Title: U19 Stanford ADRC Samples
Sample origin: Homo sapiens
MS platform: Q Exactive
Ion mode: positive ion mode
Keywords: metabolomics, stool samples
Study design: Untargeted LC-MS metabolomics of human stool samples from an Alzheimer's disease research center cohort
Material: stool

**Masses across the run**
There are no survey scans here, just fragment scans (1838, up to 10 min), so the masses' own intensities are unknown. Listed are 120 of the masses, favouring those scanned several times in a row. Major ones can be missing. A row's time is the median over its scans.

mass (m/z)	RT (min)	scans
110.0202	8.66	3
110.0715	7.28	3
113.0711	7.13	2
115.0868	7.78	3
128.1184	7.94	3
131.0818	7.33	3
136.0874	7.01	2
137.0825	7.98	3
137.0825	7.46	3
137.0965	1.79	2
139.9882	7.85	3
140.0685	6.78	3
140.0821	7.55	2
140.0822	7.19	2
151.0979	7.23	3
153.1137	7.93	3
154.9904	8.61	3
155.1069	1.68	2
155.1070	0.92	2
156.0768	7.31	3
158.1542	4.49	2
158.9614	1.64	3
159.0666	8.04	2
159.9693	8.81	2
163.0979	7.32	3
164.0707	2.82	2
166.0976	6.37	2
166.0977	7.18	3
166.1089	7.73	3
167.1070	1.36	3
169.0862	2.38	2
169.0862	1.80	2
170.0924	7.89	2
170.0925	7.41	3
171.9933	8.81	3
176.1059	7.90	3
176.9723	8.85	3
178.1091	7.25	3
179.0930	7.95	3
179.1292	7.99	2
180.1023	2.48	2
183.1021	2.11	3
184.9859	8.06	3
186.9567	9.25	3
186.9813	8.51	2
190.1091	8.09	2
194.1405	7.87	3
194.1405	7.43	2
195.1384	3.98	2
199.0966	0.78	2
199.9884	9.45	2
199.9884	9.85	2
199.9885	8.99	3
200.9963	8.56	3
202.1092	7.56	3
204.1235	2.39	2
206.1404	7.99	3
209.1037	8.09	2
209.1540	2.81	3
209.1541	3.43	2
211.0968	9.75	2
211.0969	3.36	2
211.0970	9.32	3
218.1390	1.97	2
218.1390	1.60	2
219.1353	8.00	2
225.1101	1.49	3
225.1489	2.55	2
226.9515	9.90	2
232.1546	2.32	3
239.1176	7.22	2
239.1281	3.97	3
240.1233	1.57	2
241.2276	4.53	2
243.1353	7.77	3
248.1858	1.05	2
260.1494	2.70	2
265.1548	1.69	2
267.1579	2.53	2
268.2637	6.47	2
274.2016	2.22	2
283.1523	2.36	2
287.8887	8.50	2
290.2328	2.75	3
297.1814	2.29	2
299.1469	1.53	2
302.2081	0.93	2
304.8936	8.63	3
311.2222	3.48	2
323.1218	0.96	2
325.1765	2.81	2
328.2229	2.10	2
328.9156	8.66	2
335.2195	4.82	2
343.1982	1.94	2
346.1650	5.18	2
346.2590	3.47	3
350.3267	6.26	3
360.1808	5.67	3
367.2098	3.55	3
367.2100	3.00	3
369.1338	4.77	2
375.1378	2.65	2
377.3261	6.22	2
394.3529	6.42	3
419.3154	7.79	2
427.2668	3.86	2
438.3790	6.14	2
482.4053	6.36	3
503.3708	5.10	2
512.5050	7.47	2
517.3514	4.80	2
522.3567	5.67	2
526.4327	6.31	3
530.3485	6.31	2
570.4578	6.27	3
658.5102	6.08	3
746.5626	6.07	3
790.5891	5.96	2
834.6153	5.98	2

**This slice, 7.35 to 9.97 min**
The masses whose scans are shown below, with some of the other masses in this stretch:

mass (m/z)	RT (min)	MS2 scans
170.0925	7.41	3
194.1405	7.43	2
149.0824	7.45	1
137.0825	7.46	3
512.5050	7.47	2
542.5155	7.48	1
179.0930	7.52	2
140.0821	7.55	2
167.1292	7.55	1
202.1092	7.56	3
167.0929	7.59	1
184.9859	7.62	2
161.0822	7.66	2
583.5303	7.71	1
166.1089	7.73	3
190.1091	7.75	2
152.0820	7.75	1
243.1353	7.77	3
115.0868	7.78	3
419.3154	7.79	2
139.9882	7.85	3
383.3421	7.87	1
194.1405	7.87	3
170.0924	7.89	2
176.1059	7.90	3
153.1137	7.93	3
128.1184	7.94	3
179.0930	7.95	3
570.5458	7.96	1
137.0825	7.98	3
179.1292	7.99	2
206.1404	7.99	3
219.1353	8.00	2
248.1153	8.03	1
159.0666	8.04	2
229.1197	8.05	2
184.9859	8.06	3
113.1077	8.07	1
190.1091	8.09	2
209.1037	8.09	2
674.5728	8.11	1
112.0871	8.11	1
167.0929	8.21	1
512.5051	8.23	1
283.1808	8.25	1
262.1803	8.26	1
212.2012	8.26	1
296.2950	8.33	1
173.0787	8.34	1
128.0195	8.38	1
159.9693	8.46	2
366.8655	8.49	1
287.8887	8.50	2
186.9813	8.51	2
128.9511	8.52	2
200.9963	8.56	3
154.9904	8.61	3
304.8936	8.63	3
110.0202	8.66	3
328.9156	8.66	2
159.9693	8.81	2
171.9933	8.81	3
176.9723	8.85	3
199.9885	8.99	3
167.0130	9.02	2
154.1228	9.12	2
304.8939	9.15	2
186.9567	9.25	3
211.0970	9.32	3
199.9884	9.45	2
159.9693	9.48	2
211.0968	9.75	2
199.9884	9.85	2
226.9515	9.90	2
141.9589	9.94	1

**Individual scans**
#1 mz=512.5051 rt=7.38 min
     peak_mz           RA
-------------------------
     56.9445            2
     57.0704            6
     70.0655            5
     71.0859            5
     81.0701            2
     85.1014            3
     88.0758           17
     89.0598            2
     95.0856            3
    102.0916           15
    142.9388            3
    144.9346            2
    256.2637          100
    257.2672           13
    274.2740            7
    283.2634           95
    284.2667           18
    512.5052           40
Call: Ion formula probably C32H66NO3+. This scan alone may not settle the call.
Fragment ions: 512.5052 = C32H66NO3+ (precursor) | 283.2634 = C18H35O2+ | 274.2740 = C16H36NO2+ | 256.2637 = C16H34NO+ | 102.0916 = C5H12NO+ | 88.0758 = C4H10NO+ | 71.0859 = C5H11+ | 70.0655 = C4H8N+ | 57.0704 = C4H9+

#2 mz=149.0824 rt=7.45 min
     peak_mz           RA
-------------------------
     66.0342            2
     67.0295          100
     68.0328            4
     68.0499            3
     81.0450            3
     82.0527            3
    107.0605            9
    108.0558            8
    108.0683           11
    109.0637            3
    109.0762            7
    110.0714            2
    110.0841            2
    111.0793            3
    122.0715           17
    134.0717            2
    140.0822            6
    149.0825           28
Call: Composition C7H9N4+; not identified further.
Fragment ions: 149.0825 = C7H9N4+ (precursor) | 122.0715 = C6H8N3+ | 109.0762 = C6H9N2+ | 108.0683 = C6H8N2+• | 108.0558 = C5H6N3+ | 107.0605 = C6H7N2+ | 67.0295 = C3H3N2+

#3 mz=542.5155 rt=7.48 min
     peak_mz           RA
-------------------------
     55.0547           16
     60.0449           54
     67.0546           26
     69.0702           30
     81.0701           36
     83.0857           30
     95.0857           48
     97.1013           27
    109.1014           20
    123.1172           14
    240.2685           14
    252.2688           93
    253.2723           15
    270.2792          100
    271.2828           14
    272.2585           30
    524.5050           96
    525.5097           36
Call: C33H68NO4+; most likely C33H67NO4 as [M+H]+. No structure assigned. Likely class: Sphingolipids.
Fragment ions: 524.5050 = C33H66NO3+ | 272.2585 = C16H34NO2+ | 270.2792 = C17H36NO+ | 252.2688 = C17H34N+ | 240.2685 = C16H34N+ | 123.1172 = C9H15+ | 109.1014 = C8H13+ | 97.1013 = C7H13+ | 95.0857 = C7H11+ | 83.0857 = C6H11+ | 81.0701 = C6H9+ | 69.0702 = C5H9+ | 67.0546 = C5H7+ | 60.0449 = C2H6NO+ | 55.0547 = C4H7+

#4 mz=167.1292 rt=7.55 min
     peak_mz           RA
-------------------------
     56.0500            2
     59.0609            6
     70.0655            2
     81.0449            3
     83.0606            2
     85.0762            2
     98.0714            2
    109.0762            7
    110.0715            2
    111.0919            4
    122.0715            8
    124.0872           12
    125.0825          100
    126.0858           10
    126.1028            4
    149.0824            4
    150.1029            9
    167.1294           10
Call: Composition C8H15N4+; not identified further.
Fragment ions: 167.1294 = C8H15N4+ (precursor) | 150.1029 = C8H12N3+ | 125.0825 = C5H9N4+ | 124.0872 = C6H10N3+ | 122.0715 = C6H8N3+ | 111.0919 = C6H11N2+ | 109.0762 = C6H9N2+ | 59.0609 = C2H7N2+

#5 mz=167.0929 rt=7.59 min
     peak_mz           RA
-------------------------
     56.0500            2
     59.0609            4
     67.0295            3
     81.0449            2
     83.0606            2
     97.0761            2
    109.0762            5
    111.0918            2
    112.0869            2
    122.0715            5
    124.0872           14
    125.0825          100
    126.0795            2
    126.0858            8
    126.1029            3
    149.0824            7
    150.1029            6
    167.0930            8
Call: Composition C7H11N4O+; not identified further.
Fragment ions: 167.0930 = C7H11N4O+ (precursor) | 149.0824 = C7H9N4+ | 125.0825 = C5H9N4+ | 124.0872 = C6H10N3+ | 122.0715 = C6H8N3+ | 109.0762 = C6H9N2+

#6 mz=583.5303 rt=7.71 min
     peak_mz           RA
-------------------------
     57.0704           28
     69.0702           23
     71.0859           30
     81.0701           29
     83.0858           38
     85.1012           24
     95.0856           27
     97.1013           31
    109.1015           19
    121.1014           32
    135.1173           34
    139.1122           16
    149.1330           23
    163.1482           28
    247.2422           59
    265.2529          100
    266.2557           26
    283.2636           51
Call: C36H71O5+; most likely C36H70O5 as [M+H]+. No structure assigned.
Structure candidates for C36H70O5 [M+H]+, most likely first: 12-(12-hydroxyoctadecanoyloxy)octadecanoic acid, CCCCCCC(O)CCCCCCCCCCC(=O)OC(CCCCCC)CCCCCCCCCCC(=O)O (0.16) | 12-(7-hydroxyoctadecanoyloxy)octadecanoic acid, CCCCCCCCCCCC(O)CCCCCC(=O)OC(CCCCCC)CCCCCCCCCCC(=O)O (0.05) | 8-hydroxyoctadecanoyl 8-hydroxyoctadecanoate, CCCCCCCCCCC(O)CCCCCCC(=O)OC(=O)CCCCCCC(O)CCCCCCCCCC (0.03) | something else (0.76)
Fragment ions: 283.2636 = C18H35O2+ | 265.2529 = C18H33O+ | 247.2422 = C18H31+ | 163.1482 = C12H19+ | 149.1330 = C11H17+ | 139.1122 = C9H15O+ | 135.1173 = C10H15+ | 121.1014 = C9H13+ | 109.1015 = C8H13+ | 97.1013 = C7H13+ | 95.0856 = C7H11+ | 85.1012 = C6H13+ | 83.0858 = C6H11+ | 81.0701 = C6H9+ | 71.0859 = C5H11+ | 69.0702 = C5H9+ | 57.0704 = C4H9+

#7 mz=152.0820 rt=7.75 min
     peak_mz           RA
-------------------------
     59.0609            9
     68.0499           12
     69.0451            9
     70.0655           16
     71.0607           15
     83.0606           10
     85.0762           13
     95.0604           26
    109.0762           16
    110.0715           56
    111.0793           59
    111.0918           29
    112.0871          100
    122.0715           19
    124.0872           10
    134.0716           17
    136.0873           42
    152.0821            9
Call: Composition C7H10N3O+; not identified further.
Fragment ions: 152.0821 = C7H10N3O+ (precursor) | 134.0716 = C7H8N3+ | 124.0872 = C6H10N3+ | 122.0715 = C6H8N3+ | 110.0715 = C5H8N3+ | 109.0762 = C6H9N2+ | 95.0604 = C5H7N2+ | 85.0762 = C4H9N2+ | 83.0606 = C4H7N2+ | 71.0607 = C3H7N2+ | 70.0655 = C4H8N+ | 69.0451 = C3H5N2+ | 68.0499 = C4H6N+ | 59.0609 = C2H7N2+

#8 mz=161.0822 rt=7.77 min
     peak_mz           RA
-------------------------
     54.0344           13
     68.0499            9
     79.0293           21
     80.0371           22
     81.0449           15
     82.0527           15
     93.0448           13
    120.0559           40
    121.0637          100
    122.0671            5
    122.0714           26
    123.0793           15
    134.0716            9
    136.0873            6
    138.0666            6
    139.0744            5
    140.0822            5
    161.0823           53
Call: Composition C8H9N4+; not identified further.
Fragment ions: 161.0823 = C8H9N4+ (precursor) | 134.0716 = C7H8N3+ | 122.0714 = C6H8N3+ | 121.0637 = C6H7N3+• | 120.0559 = C6H6N3+ | 93.0448 = C5H5N2+ | 81.0449 = C4H5N2+ | 80.0371 = C4H4N2+• | 79.0293 = C4H3N2+ | 68.0499 = C4H6N+ | 54.0344 = C3H4N+

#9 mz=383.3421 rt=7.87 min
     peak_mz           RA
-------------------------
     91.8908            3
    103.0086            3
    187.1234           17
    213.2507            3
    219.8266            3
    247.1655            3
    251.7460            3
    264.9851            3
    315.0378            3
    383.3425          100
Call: Ion formula probably C26H43N2+.

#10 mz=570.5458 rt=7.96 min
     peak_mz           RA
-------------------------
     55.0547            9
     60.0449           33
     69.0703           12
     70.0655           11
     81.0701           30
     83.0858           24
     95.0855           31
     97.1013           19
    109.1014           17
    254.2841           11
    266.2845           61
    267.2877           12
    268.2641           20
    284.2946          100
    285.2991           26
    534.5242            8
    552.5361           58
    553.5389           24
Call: C35H72NO4+; most likely C35H71NO4 as [M+H]+. No structure assigned. Likely class: Sphingolipids.
Fragment ions: 552.5361 = C35H70NO3+ | 534.5242 = C35H68NO2+ | 284.2946 = C18H38NO+ | 268.2641 = C17H34NO+ | 266.2845 = C18H36N+ | 254.2841 = C17H36N+ | 109.1014 = C8H13+ | 97.1013 = C7H13+ | 95.0855 = C7H11+ | 83.0858 = C6H11+ | 81.0701 = C6H9+ | 70.0655 = C4H8N+ | 69.0703 = C5H9+ | 60.0449 = C2H6NO+ | 55.0547 = C4H7+

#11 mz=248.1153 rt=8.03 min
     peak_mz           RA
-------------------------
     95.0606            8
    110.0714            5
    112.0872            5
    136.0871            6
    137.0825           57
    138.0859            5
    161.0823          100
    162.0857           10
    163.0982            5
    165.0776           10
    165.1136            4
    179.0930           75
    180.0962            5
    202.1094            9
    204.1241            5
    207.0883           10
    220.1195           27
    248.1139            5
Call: Ion formula probably C11H14N5O2+.
Fragment ions: 248.1139 = C11H14N5O2+ (precursor) | 220.1195 = C10H14N5O+ | 207.0883 = C9H11N4O2+ | 204.1241 = C10H14N5+ | 202.1094 = C10H12N5+ | 179.0930 = C8H11N4O+ | 165.1136 = C8H13N4+ | 165.0776 = C7H9N4O+ | 163.0982 = C8H11N4+ | 161.0823 = C8H9N4+ | 137.0825 = C6H9N4+ | 136.0871 = C7H10N3+ | 112.0872 = C5H10N3+ | 110.0714 = C5H8N3+ | 95.0606 = C5H7N2+

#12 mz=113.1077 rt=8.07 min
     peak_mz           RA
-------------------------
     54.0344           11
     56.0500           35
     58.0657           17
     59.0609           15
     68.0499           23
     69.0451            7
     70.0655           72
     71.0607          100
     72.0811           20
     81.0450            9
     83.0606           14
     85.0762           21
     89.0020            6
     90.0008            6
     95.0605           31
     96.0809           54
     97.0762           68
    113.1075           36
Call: C6H13N2+; most likely C6H12N2 as [M+H]+. No structure assigned.
Fragment ions: 113.1075 = C6H13N2+ (precursor) | 97.0762 = C5H9N2+ | 96.0809 = C6H10N+ | 85.0762 = C4H9N2+ | 83.0606 = C4H7N2+ | 72.0811 = C4H10N+ | 71.0607 = C3H7N2+ | 70.0655 = C4H8N+ | 69.0451 = C3H5N2+ | 68.0499 = C4H6N+ | 59.0609 = C2H7N2+ | 58.0657 = C3H8N+ | 56.0500 = C3H6N+ | 54.0344 = C3H4N+

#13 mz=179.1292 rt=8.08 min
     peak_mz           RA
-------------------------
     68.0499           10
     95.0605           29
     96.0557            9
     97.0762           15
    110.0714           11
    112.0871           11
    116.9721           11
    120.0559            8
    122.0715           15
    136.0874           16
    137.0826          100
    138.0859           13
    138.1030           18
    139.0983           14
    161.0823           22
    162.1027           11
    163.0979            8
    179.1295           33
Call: Composition C9H15N4+; not identified further.
Fragment ions: 179.1295 = C9H15N4+ (precursor) | 163.0979 = C8H11N4+ | 162.1027 = C9H12N3+ | 139.0983 = C6H11N4+ | 138.1030 = C7H12N3+ | 137.0826 = C6H9N4+ | 136.0874 = C7H10N3+ | 122.0715 = C6H8N3+ | 120.0559 = C6H6N3+ | 112.0871 = C5H10N3+ | 110.0714 = C5H8N3+ | 97.0762 = C5H9N2+ | 96.0557 = C4H6N3+ | 95.0605 = C5H7N2+ | 68.0499 = C4H6N+

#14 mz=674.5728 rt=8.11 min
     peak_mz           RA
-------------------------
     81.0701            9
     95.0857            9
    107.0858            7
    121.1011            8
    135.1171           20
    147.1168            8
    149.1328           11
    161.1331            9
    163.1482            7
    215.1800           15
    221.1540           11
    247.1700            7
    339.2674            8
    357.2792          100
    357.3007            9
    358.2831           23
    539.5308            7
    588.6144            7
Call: C42H76NO5+; most likely C42H72O5 as [M+NH4]+. No structure assigned. Likely class: Steroids and steroid derivatives.
Structure candidates for C42H72O5 [M+NH4]+, most likely first: CCCCCCCCC=CCCCCCCCC(=O)OC1CC2CC(O)CCC2(C)C2CCC3(C)C(C(C)CCC(=O)O)CCC3C12 (0.16) | CCCCCCCCC=CCCCCCCCC(=O)OC1CCC2(C)C(C1)CC(O)C1C2CCC2(C)C(C(C)CCC(=O)O)CCC12 (in silico) (0.06) | something else (0.78)
Fragment ions: 357.3007 = C21H41O4+ | 357.2792 = C24H37O2+ | 247.1700 = C16H23O2+ | 221.1540 = C14H21O2+ | 215.1800 = C16H23+ | 163.1482 = C12H19+ | 161.1331 = C12H17+ | 149.1328 = C11H17+ | 147.1168 = C11H15+ | 135.1171 = C10H15+ | 121.1011 = C9H13+ | 107.0858 = C8H11+ | 95.0857 = C7H11+ | 81.0701 = C6H9+

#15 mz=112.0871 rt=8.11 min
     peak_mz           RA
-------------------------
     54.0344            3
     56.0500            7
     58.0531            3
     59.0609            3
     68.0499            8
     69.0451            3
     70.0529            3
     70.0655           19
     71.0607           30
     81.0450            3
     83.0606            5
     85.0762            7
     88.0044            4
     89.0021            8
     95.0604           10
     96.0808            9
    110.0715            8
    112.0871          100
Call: Composition C5H10N3+; not identified further.
Fragment ions: 112.0871 = C5H10N3+ (precursor) | 95.0604 = C5H7N2+ | 85.0762 = C4H9N2+ | 83.0606 = C4H7N2+ | 81.0450 = C4H5N2+ | 71.0607 = C3H7N2+ | 70.0655 = C4H8N+ | 69.0451 = C3H5N2+ | 68.0499 = C4H6N+ | 59.0609 = C2H7N2+ | 56.0500 = C3H6N+ | 54.0344 = C3H4N+

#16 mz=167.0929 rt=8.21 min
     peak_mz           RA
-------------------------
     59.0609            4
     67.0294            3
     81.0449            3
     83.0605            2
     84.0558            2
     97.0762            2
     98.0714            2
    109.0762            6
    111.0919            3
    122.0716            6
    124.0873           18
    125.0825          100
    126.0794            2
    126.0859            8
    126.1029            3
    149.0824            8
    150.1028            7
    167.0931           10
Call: Composition C7H11N4O+; not identified further.
Fragment ions: 167.0931 = C7H11N4O+ (precursor) | 149.0824 = C7H9N4+ | 125.0825 = C5H9N4+ | 124.0873 = C6H10N3+ | 122.0716 = C6H8N3+ | 109.0762 = C6H9N2+

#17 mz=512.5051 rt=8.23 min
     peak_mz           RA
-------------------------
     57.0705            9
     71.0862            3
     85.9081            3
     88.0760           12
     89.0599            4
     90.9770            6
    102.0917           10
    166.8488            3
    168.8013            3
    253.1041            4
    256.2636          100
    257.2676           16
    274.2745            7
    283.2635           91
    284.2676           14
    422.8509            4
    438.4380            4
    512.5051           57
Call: Composition C32H66NO3+; not identified further.
Fragment ions: 512.5051 = C32H66NO3+ (precursor) | 283.2635 = C18H35O2+ | 274.2745 = C16H36NO2+ | 256.2636 = C16H34NO+ | 102.0917 = C5H12NO+ | 88.0760 = C4H10NO+ | 57.0705 = C4H9+

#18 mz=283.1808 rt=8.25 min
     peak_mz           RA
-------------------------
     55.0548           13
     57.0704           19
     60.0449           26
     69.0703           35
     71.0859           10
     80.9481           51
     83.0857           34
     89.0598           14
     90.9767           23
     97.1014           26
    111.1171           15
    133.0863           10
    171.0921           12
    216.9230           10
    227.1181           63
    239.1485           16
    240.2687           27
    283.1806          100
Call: Neutral losses: C4H8 to 227.1181. Fragments with one fitting formula: 171.0921 C11H11N2+, 111.1171 C8H15+, 97.1014 C7H13+, 83.0857 C6H11+, 71.0859 C5H11+, 69.0703 C5H9+, 60.0449 C2H6NO+, 57.0704 C4H9+, 55.0548 C4H7+.

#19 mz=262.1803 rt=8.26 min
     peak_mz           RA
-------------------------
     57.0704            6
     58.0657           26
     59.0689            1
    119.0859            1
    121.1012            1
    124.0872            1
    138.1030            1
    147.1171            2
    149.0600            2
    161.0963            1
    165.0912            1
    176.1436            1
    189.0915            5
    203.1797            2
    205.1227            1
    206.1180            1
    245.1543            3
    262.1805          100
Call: Composition C16H24NO2+; not identified further.
Fragment ions: 262.1805 = C16H24NO2+ (precursor) | 245.1543 = C16H21O2+ | 206.1180 = C12H16NO2+ | 203.1797 = C15H23+ | 189.0915 = C12H13O2+ | 176.1436 = C12H18N+ | 161.0963 = C11H13O+ | 149.0600 = C9H9O2+ | 147.1171 = C11H15+ | 119.0859 = C9H11+ | 58.0657 = C3H8N+ | 57.0704 = C4H9+

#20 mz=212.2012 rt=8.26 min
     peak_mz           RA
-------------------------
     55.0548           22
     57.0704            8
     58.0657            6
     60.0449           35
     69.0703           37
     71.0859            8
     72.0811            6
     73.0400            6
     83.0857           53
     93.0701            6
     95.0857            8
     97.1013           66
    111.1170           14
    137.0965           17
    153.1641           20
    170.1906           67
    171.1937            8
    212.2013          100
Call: Composition C13H26NO+; not identified further.
Fragment ions: 212.2013 = C13H26NO+ (precursor) | 170.1906 = C11H24N+ | 153.1641 = C11H21+ | 111.1170 = C8H15+ | 97.1013 = C7H13+ | 95.0857 = C7H11+ | 93.0701 = C7H9+ | 83.0857 = C6H11+ | 72.0811 = C4H10N+ | 71.0859 = C5H11+ | 69.0703 = C5H9+ | 60.0449 = C2H6NO+ | 58.0657 = C3H8N+ | 57.0704 = C4H9+ | 55.0548 = C4H7+

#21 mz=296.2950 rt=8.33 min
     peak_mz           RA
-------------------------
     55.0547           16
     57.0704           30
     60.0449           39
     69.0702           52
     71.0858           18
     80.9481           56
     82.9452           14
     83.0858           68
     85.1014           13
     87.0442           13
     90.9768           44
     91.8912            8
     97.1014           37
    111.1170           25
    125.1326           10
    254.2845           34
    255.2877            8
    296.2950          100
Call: Composition C19H38NO+; not identified further.
Fragment ions: 296.2950 = C19H38NO+ (precursor) | 254.2845 = C17H36N+ | 125.1326 = C9H17+ | 111.1170 = C8H15+ | 97.1014 = C7H13+ | 85.1014 = C6H13+ | 83.0858 = C6H11+ | 71.0858 = C5H11+ | 69.0702 = C5H9+ | 60.0449 = C2H6NO+ | 57.0704 = C4H9+ | 55.0547 = C4H7+

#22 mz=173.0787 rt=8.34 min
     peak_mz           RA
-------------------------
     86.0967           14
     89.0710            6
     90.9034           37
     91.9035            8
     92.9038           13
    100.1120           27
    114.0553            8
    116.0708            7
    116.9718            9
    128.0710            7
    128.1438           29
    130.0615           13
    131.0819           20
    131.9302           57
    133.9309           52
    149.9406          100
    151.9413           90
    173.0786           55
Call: Reads as inorganic or metal-containing ion. This scan alone may not settle the call.

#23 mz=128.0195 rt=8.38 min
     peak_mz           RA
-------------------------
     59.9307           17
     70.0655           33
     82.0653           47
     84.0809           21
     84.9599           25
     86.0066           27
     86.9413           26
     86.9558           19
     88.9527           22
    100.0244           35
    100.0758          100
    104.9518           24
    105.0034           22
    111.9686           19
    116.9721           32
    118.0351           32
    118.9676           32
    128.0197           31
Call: Neutral losses: CO to 100.0244.

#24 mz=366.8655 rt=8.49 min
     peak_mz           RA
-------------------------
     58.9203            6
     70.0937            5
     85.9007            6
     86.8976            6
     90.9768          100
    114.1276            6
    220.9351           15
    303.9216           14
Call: Reads as inorganic or metal-containing ion.

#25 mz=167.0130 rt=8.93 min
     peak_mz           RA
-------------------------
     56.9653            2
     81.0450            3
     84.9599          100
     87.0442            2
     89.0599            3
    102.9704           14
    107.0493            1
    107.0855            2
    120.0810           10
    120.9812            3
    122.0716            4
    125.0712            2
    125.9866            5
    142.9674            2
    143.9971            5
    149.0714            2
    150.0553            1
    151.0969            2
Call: Likely calcium adduct ion: CaC5H7N2O2+.

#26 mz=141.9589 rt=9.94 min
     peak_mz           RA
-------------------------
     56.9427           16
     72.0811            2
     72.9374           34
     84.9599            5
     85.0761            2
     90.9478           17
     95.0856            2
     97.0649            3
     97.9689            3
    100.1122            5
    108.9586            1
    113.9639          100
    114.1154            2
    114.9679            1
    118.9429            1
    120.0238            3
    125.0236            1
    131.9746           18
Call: Reads as inorganic or metal-containing ion.

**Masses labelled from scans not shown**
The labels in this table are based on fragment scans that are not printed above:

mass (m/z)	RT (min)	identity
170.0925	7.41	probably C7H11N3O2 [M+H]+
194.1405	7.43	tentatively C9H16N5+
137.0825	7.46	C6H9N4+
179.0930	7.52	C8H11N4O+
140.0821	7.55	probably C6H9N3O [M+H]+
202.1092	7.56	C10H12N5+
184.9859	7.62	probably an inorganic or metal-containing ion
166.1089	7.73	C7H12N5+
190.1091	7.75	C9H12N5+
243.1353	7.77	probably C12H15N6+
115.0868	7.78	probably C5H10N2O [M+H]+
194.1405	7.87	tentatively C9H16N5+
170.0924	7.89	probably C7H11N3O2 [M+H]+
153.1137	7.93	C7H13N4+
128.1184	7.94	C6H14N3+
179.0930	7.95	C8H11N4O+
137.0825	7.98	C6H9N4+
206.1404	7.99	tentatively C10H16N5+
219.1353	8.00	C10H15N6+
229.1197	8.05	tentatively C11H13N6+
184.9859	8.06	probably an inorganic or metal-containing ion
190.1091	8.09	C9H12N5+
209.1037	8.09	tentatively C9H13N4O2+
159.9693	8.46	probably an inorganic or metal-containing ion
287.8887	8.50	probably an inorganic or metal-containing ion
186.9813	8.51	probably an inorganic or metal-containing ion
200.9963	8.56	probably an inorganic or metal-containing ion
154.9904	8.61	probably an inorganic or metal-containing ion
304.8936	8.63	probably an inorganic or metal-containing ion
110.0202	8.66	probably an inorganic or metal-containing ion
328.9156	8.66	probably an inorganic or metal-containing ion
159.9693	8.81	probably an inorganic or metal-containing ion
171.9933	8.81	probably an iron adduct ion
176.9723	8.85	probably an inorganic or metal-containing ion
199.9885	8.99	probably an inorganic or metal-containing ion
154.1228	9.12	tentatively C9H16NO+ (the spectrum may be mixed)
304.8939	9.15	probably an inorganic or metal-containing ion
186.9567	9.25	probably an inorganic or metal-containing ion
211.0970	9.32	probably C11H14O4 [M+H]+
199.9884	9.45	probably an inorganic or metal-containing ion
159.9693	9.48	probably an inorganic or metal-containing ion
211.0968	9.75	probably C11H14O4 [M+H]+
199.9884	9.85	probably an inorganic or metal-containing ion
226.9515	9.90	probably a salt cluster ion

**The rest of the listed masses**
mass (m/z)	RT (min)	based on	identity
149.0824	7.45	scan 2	C7H9N4+
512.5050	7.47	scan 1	tentatively C32H66NO3+
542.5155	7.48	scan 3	probably C33H67NO4 [M+H]+
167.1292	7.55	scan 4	C8H15N4+
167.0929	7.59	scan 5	C7H11N4O+
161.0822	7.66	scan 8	C8H9N4+
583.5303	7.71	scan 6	probably C36H70O5 [M+H]+
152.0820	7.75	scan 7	C7H10N3O+
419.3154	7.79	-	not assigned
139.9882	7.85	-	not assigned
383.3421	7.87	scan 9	tentatively C26H43N2+
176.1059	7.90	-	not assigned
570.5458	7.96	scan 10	probably C35H71NO4 [M+H]+
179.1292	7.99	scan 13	C9H15N4+
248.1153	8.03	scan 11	tentatively C11H14N5O2+
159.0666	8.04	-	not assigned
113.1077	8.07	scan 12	probably C6H12N2 [M+H]+
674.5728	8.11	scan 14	probably C42H72O5 [M+NH4]+
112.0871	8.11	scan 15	C5H10N3+
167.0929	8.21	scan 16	C7H11N4O+
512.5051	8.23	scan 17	C32H66NO3+
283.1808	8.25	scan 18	not assigned
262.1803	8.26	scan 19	C16H24NO2+
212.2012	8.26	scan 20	C13H26NO+
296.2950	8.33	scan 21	C19H38NO+
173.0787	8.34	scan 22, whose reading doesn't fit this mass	not assigned
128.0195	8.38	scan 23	not assigned
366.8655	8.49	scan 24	probably an inorganic or metal-containing ion
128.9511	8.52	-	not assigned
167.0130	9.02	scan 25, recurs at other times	probably a calcium adduct ion (perhaps background, or a peak's tail)
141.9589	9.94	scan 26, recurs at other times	probably an inorganic or metal-containing ion (perhaps background, or a peak's tail)